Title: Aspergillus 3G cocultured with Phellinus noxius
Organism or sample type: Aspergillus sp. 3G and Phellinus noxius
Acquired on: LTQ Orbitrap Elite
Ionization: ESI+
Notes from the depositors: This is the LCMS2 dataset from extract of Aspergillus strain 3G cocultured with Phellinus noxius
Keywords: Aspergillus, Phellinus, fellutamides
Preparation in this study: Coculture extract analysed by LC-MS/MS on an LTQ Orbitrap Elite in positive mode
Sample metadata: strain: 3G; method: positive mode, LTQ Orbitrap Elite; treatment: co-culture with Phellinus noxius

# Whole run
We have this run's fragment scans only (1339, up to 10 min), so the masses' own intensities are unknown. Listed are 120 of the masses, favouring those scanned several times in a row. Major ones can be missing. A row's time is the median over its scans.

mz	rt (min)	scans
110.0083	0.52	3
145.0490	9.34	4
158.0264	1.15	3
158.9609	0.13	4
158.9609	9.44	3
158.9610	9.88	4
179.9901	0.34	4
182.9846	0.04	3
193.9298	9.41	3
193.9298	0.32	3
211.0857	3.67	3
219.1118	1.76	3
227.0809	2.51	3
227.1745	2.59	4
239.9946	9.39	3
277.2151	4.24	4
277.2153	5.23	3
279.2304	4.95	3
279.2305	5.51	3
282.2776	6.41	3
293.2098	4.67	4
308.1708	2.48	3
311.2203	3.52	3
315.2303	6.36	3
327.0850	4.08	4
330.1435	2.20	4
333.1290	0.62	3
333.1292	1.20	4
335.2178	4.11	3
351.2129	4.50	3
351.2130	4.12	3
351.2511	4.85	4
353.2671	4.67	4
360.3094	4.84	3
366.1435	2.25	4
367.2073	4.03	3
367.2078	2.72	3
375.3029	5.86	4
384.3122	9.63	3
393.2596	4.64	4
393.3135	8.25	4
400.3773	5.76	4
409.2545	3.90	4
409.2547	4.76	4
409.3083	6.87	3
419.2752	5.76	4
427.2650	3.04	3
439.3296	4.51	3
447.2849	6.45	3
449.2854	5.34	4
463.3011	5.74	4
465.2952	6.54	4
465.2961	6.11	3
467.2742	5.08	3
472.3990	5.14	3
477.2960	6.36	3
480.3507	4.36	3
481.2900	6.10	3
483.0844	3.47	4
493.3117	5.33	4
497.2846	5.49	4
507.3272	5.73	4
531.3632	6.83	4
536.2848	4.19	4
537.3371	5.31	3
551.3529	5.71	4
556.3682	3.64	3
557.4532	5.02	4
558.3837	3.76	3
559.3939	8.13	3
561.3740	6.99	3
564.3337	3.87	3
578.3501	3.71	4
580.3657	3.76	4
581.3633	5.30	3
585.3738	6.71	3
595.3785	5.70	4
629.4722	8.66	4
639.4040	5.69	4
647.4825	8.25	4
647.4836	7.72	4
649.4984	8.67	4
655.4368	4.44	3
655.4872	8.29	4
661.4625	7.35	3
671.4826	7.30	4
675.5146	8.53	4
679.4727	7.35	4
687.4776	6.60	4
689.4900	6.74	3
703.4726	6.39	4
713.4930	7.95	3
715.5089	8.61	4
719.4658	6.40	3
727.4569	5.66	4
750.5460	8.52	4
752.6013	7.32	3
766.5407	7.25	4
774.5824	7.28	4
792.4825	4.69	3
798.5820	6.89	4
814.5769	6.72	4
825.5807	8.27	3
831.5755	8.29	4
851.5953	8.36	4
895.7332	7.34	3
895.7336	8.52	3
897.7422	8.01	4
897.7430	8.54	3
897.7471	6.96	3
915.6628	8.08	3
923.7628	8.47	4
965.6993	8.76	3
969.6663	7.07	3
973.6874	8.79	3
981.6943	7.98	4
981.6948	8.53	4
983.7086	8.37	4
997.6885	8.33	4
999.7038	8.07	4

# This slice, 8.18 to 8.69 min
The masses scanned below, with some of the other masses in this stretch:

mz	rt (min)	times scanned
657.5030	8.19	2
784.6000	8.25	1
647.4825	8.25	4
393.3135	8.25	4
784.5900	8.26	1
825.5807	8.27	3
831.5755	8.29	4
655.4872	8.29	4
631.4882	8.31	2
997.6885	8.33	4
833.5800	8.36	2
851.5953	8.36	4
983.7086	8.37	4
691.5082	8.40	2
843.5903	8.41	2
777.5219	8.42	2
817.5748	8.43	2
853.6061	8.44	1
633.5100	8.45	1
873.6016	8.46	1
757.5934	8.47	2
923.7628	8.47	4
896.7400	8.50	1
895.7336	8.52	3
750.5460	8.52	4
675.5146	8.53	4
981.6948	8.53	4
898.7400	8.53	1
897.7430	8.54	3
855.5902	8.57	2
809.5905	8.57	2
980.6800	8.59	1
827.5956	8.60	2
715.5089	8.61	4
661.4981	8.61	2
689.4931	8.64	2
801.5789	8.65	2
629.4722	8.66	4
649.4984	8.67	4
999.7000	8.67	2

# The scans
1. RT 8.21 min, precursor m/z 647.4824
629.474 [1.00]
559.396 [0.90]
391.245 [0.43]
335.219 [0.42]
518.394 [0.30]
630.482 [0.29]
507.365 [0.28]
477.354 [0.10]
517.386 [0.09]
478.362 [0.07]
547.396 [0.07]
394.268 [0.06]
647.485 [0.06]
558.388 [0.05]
Likely formula C37H68O7 ([M+Na]+, ion C37H68NaO7+). Class: Glycerolipids. A better scan would help confirm this.
Assigned peaks:
m/z 335.219 C18H32NaO4+
m/z 391.245 C21H36NaO5+
m/z 477.354 C27H50NaO5+
m/z 507.365 C28H52NaO6+
m/z 517.386 C30H54NaO5+
m/z 547.396 C31H56NaO6+
m/z 559.396 C32H56NaO6+
m/z 629.474 C37H66NaO6+
m/z 630.482 C37H67NaO6+•
m/z 647.485 C37H68NaO7+ precursor

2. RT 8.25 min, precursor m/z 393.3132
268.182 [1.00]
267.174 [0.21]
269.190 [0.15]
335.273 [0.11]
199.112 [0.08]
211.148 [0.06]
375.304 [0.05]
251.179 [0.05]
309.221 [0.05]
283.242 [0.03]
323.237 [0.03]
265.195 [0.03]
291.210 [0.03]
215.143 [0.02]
Tentative composition C28H41O+. A better scan would help confirm this.
Assigned peaks:
m/z 199.112 C14H15O+
m/z 211.148 C16H19+
m/z 251.179 C19H23+
m/z 267.174 C19H23O+
m/z 268.182 C19H24O+•
m/z 269.190 C19H25O+
m/z 309.221 C22H29O+
m/z 335.273 C25H35+
m/z 375.304 C28H39+

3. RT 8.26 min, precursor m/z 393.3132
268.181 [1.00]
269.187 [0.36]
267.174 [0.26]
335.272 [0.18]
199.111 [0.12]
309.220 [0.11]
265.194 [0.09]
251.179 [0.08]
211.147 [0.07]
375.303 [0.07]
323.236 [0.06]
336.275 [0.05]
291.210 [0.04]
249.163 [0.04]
Tentative composition C28H41O+.
Assigned peaks:
m/z 199.111 C14H15O+
m/z 211.147 C16H19+
m/z 251.179 C19H23+
m/z 265.194 C20H25+
m/z 267.174 C19H23O+
m/z 268.181 C19H24O+•
m/z 291.210 C22H27+
m/z 309.220 C22H29O+
m/z 323.236 C23H31O+
m/z 335.272 C25H35+
m/z 375.303 C28H39+

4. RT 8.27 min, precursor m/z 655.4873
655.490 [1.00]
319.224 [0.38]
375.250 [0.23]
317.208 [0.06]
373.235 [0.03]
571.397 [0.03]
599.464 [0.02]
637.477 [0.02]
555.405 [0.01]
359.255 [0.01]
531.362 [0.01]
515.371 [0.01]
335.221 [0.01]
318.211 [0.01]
Tentative composition C39H68NaO6+.
Assigned peaks:
m/z 317.208 C18H30NaO3+
m/z 319.224 C18H32NaO3+
m/z 373.235 C21H34NaO4+
m/z 375.250 C21H36NaO4+
m/z 571.397 C33H56NaO6+
m/z 637.477 C39H66NaO5+
m/z 655.490 C39H68NaO6+ precursor

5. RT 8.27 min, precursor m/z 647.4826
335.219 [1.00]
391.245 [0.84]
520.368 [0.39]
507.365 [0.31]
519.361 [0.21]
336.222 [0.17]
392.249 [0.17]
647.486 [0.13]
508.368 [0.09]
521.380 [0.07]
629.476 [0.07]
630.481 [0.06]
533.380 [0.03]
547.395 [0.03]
Likely formula C37H68O7 ([M+Na]+, ion C37H68NaO7+). Class: Glycerolipids.
Assigned peaks:
m/z 335.219 C18H32NaO4+
m/z 391.245 C21H36NaO5+
m/z 507.365 C28H52NaO6+
m/z 521.380 C29H54NaO6+
m/z 629.476 C37H66NaO6+
m/z 647.486 C37H68NaO7+ precursor

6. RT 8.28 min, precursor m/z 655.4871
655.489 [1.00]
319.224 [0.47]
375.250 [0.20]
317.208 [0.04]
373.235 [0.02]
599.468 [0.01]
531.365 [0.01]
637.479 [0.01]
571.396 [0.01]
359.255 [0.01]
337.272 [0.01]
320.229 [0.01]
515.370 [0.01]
Likely formula C39H68O6 ([M+Na]+, ion C39H68NaO6+).
Assigned peaks:
m/z 317.208 C18H30NaO3+
m/z 319.224 C18H32NaO3+
m/z 373.235 C21H34NaO4+
m/z 375.250 C21H36NaO4+
m/z 655.489 C39H68NaO6+ precursor

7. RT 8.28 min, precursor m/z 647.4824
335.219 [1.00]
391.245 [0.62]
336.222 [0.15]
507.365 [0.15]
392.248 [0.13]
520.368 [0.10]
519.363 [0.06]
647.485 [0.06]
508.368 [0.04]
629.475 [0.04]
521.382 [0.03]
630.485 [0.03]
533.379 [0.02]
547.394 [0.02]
Likely formula C37H68O7 ([M+Na]+, ion C37H68NaO7+). Class: Glycerolipids.
Assigned peaks:
m/z 335.219 C18H32NaO4+
m/z 391.245 C21H36NaO5+
m/z 507.365 C28H52NaO6+
m/z 519.363 C29H52NaO6+
m/z 647.485 C37H68NaO7+ precursor

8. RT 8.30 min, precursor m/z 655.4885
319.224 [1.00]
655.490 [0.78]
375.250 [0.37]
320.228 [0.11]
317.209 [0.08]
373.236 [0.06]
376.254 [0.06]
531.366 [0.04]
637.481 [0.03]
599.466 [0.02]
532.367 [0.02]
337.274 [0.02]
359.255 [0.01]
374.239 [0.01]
Likely formula C39H68O6 ([M+Na]+, ion C39H68NaO6+).
Assigned peaks:
m/z 317.209 C18H30NaO3+
m/z 319.224 C18H32NaO3+
m/z 373.236 C23H33O4+
m/z 375.250 C21H36NaO4+
m/z 655.490 C39H68NaO6+ precursor

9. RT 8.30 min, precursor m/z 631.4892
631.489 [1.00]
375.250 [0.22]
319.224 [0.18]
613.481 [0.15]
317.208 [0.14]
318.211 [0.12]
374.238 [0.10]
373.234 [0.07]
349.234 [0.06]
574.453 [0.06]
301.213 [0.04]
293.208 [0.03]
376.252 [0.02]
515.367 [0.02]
Likely formula C37H68O6 ([M+Na]+, ion C37H68NaO6+). Class: Glycerolipids.
Assigned peaks:
m/z 293.208 C16H30NaO3+
m/z 301.213 C18H30NaO2+
m/z 317.208 C18H30NaO3+
m/z 319.224 C18H32NaO3+
m/z 349.234 C19H34NaO4+
m/z 373.234 C21H34NaO4+
m/z 375.250 C21H36NaO4+
m/z 613.481 C37H66NaO5+
m/z 631.489 C37H68NaO6+ precursor

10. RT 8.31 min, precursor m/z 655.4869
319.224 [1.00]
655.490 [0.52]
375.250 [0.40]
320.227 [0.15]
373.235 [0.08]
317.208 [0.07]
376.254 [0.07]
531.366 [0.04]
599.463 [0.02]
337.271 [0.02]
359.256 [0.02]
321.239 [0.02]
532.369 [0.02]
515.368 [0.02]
Likely formula C39H68O6 ([M+Na]+, ion C39H68NaO6+).
Assigned peaks:
m/z 317.208 C18H30NaO3+
m/z 319.224 C18H32NaO3+
m/z 373.235 C21H34NaO4+
m/z 375.250 C21H36NaO4+
m/z 655.490 C39H68NaO6+ precursor

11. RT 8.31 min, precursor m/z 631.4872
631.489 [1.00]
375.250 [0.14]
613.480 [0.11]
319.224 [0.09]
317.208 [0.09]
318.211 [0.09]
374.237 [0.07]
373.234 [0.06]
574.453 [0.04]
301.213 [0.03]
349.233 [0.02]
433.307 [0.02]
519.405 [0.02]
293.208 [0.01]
Likely formula C37H68O6 ([M+Na]+, ion C37H68NaO6+).
Assigned peaks:
m/z 293.208 C16H30NaO3+
m/z 301.213 C18H30NaO2+
m/z 317.208 C18H30NaO3+
m/z 319.224 C18H32NaO3+
m/z 349.233 C19H34NaO4+
m/z 373.234 C21H34NaO4+
m/z 375.250 C21H36NaO4+
m/z 519.405 C32H55O5+
m/z 613.480 C37H66NaO5+
m/z 631.489 C37H68NaO6+ precursor

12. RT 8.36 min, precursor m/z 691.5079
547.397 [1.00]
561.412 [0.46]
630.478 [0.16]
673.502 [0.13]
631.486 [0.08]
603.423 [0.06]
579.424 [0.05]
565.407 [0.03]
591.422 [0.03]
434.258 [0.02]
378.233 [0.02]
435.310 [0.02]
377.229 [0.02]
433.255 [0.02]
Tentative composition C39H72NaO8+.
Assigned peaks:
m/z 547.397 C31H56NaO6+
m/z 561.412 C32H58NaO6+
m/z 603.423 C34H60NaO7+
m/z 673.502 C39H70NaO7+

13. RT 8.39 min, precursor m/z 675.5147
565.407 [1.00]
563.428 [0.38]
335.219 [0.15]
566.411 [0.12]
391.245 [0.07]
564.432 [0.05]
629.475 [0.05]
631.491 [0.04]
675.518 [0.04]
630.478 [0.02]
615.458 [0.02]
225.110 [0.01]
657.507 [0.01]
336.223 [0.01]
Candidate ion formulas, none certain: C39H72NaO7+, score 0.25. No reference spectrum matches.

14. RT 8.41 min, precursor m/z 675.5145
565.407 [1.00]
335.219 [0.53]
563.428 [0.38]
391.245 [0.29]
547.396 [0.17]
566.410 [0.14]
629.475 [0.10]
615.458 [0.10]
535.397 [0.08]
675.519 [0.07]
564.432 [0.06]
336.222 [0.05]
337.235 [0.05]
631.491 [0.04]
Losses from the precursor: C2H6O to 629.475. Candidate ion formulas, none certain: C39H72NaO7+, score 0.23. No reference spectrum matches.

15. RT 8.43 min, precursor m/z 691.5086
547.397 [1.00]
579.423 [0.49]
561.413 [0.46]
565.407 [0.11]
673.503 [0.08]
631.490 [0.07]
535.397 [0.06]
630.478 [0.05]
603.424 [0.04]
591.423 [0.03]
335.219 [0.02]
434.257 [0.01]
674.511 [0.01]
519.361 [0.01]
Tentative composition C39H72NaO8+.
Assigned peaks:
m/z 547.397 C31H56NaO6+
m/z 561.413 C32H58NaO6+
m/z 631.490 C37H68NaO6+

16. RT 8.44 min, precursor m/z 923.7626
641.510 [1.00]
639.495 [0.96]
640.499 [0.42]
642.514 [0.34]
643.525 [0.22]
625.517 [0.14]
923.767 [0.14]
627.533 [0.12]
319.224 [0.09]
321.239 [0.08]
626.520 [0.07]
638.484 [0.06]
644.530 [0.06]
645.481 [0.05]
Likely formula C57H104O7 ([M+Na]+, ion C57H104NaO7+). Class: Glycerolipids.
Assigned peaks:
m/z 319.224 C18H32NaO3+
m/z 321.239 C18H34NaO3+
m/z 639.495 C39H68NaO5+
m/z 641.510 C39H70NaO5+
m/z 643.525 C39H72NaO5+
m/z 923.767 C57H104NaO7+ precursor

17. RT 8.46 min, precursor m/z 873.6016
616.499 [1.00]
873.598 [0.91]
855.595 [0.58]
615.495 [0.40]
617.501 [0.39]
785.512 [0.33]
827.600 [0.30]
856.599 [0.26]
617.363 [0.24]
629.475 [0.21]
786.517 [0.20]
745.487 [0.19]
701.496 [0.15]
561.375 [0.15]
Losses from the precursor: H2O to 855.595, CH2O2 to 827.600. No confident formula. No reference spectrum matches.

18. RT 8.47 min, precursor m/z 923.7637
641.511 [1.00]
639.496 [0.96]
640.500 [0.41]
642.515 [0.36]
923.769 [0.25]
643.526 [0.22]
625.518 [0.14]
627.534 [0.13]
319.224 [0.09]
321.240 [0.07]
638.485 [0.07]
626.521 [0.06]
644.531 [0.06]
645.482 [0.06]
Likely formula C57H104O7 ([M+Na]+, ion C57H104NaO7+). Class: Glycerolipids.
Assigned peaks:
m/z 319.224 C18H32NaO3+
m/z 321.240 C18H34NaO3+
m/z 625.518 C41H69O4+
m/z 627.534 C41H71O4+
m/z 639.496 C39H68NaO5+
m/z 641.511 C39H70NaO5+
m/z 643.526 C39H72NaO5+
m/z 923.769 C57H104NaO7+ precursor

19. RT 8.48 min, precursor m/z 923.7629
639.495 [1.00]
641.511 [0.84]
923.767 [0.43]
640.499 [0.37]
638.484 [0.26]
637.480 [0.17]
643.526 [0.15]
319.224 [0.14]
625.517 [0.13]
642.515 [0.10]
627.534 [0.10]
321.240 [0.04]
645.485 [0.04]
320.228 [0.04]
Likely formula C57H104O7 ([M+Na]+, ion C57H104NaO7+). Class: Glycerolipids.
Assigned peaks:
m/z 319.224 C18H32NaO3+
m/z 321.240 C18H34NaO3+
m/z 627.534 C41H71O4+
m/z 637.480 C39H66NaO5+
m/z 639.495 C39H68NaO5+
m/z 923.767 C57H104NaO7+ precursor

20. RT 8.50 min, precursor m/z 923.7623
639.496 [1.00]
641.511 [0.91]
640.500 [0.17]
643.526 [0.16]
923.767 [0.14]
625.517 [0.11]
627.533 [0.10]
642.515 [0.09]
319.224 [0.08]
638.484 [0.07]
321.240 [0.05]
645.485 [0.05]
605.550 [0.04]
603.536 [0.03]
Likely formula C57H104O7 ([M+Na]+, ion C57H104NaO7+). Class: Glycerolipids.
Assigned peaks:
m/z 319.224 C18H32NaO3+
m/z 321.240 C18H34NaO3+
m/z 605.550 C39H73O4+
m/z 639.496 C39H68NaO5+
m/z 923.767 C57H104NaO7+ precursor

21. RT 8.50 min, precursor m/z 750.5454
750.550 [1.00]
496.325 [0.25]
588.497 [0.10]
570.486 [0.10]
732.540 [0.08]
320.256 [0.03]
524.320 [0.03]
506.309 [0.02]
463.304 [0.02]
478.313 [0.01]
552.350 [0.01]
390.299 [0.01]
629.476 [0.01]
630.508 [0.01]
Lipid HexCer 35:2;O3 (C41H77NO9, [M+Na]+); chains and positions are not fixed.
Assigned peaks:
m/z 320.256 C18H35NNaO2+
m/z 463.304 C25H44NaO6+
m/z 478.313 C25H45NNaO6+
m/z 506.309 C26H45NNaO7+
m/z 524.320 C26H47NNaO8+
m/z 570.486 C35H65NNaO3+
m/z 750.550 C41H77NNaO9+ precursor

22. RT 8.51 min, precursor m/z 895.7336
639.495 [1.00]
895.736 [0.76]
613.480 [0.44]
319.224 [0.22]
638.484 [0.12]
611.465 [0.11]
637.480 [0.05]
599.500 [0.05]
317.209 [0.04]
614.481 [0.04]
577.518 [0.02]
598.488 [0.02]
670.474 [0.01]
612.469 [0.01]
Tentative composition C55H100NaO7+.
Assigned peaks:
m/z 317.209 C18H30NaO3+
m/z 319.224 C18H32NaO3+
m/z 599.500 C37H68NaO4+
m/z 611.465 C37H64NaO5+
m/z 637.480 C39H66NaO5+
m/z 639.495 C39H68NaO5+
m/z 895.736 C55H100NaO7+ precursor

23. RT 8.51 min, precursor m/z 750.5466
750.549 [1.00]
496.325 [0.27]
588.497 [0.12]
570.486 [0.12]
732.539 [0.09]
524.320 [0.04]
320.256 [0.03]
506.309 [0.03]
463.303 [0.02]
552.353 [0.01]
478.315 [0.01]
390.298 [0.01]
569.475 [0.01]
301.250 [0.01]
Lipid HexCer 35:2;O3 (C41H77NO9, [M+Na]+); chains and positions are not fixed.
Assigned peaks:
m/z 320.256 C18H35NNaO2+
m/z 463.303 C25H44NaO6+
m/z 506.309 C26H45NNaO7+
m/z 524.320 C26H47NNaO8+
m/z 570.486 C35H65NNaO3+
m/z 732.539 C41H75NNaO8+
m/z 750.549 C41H77NNaO9+ precursor

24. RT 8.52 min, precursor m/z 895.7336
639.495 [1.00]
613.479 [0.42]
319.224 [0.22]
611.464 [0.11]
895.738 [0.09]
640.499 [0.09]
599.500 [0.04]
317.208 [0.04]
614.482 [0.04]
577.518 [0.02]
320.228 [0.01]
Tentative composition C55H100NaO7+.
Assigned peaks:
m/z 317.208 C18H30NaO3+
m/z 319.224 C18H32NaO3+
m/z 599.500 C37H68NaO4+
m/z 611.464 C37H64NaO5+
m/z 613.479 C37H66NaO5+
m/z 639.495 C39H68NaO5+
m/z 895.738 C55H100NaO7+ precursor

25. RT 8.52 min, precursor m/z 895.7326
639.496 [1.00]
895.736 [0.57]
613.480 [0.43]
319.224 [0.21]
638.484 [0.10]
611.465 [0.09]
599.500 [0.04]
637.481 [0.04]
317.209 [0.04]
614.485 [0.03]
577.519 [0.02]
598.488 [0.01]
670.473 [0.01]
Tentative composition C55H100NaO7+.
Assigned peaks:
m/z 319.224 C18H32NaO3+
m/z 611.465 C37H64NaO5+
m/z 637.481 C39H66NaO5+
m/z 639.496 C39H68NaO5+
m/z 895.736 C55H100NaO7+ precursor

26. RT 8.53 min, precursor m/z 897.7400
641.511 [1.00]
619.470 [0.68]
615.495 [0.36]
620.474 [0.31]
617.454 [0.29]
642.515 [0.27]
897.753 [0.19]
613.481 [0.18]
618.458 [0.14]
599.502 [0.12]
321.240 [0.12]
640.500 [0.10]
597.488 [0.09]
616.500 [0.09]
Tentative composition C55H100NaO7+. What was isolated is the M+2 isotope of that ion.

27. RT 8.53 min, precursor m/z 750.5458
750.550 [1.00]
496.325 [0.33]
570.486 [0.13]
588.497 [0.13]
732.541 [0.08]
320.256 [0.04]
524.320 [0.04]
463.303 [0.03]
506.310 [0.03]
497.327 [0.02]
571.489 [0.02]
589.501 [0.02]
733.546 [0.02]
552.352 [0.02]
Lipid HexCer 35:2;O3 (C41H77NO9, [M+Na]+); chains and positions are not fixed.
Assigned peaks:
m/z 320.256 C18H35NNaO2+
m/z 463.303 C25H44NaO6+
m/z 524.320 C26H47NNaO8+
m/z 570.486 C35H65NNaO3+
m/z 750.550 C41H77NNaO9+ precursor

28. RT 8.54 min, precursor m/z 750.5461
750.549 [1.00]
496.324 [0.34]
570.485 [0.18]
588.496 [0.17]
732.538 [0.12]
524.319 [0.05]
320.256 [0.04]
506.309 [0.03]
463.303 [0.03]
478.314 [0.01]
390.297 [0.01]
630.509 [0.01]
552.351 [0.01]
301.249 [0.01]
Lipid HexCer 35:2;O3 (C41H77NO9, [M+Na]+); chains and positions are not fixed.
Assigned peaks:
m/z 320.256 C18H35NNaO2+
m/z 463.303 C25H44NaO6+
m/z 496.324 C25H47NNaO7+
m/z 506.309 C26H45NNaO7+
m/z 524.319 C26H47NNaO8+
m/z 570.485 C35H65NNaO3+
m/z 588.496 C35H67NNaO4+
m/z 732.538 C41H75NNaO8+
m/z 750.549 C41H77NNaO9+ precursor

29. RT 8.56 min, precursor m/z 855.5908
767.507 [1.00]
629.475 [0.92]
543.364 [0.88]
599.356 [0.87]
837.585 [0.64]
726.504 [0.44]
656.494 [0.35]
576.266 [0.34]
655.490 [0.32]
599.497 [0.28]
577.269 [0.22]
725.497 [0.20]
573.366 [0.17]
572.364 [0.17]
Losses from the precursor: H2O to 837.585. No confident formula. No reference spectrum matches.

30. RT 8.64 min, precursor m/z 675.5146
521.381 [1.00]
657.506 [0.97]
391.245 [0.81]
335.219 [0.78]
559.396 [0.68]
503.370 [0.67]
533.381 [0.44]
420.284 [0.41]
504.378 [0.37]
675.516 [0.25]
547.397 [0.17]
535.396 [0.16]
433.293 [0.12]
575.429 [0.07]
Losses from the precursor: H2O to 657.506. Candidate ion formulas, none certain: C39H72NaO7+, score 0.43. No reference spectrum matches.

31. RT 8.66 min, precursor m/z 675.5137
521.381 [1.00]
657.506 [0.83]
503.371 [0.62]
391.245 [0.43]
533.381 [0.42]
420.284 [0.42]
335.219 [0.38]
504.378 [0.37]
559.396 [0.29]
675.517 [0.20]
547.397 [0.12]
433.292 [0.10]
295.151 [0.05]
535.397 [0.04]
Losses from the precursor: H2O to 657.506. Candidate ion formulas, none certain: C39H72NaO7+, score 0.76. If right, neutral C39H72O7, [M+Na]+. If C39H72NaO7+: assigned ions: 657.506 C39H70NaO6+, 559.396 C32H56NaO6+, 547.397 C31H56NaO6+, 533.381 C30H54NaO6+, 521.381 C29H54NaO6+, 503.371 C29H52NaO5+, 433.292 C24H42NaO5+, 391.245 C21H36NaO5+, 335.219 C18H32NaO4+, 295.151 C14H24NaO5+. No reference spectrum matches.

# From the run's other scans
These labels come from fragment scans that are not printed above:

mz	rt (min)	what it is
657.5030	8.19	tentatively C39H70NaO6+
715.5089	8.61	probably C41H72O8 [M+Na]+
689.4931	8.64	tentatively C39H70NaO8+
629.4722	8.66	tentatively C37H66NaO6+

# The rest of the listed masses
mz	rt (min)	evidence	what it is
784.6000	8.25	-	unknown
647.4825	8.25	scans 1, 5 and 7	probably C37H68O7 [M+Na]+
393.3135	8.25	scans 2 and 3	tentatively C28H41O+
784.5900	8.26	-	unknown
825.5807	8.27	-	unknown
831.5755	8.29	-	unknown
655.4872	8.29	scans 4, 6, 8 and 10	probably C39H68O6 [M+Na]+
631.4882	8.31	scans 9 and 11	probably C37H68O6 [M+Na]+
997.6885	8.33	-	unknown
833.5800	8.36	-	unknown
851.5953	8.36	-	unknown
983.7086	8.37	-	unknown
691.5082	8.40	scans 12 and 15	tentatively C39H72NaO8+
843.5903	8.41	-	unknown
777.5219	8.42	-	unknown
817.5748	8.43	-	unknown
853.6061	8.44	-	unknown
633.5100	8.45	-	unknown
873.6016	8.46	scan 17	unknown
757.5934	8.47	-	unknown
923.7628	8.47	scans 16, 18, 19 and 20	probably C57H104O7 [M+Na]+
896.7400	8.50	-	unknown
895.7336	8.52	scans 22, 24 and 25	tentatively C55H100NaO7+
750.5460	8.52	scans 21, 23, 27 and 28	HexCer 35:2;O3, C41H77NO9 [M+Na]+
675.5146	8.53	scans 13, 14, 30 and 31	unknown
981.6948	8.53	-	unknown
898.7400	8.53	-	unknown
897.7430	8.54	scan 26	perhaps an isotope peak of C55H100NaO7+
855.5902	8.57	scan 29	unknown
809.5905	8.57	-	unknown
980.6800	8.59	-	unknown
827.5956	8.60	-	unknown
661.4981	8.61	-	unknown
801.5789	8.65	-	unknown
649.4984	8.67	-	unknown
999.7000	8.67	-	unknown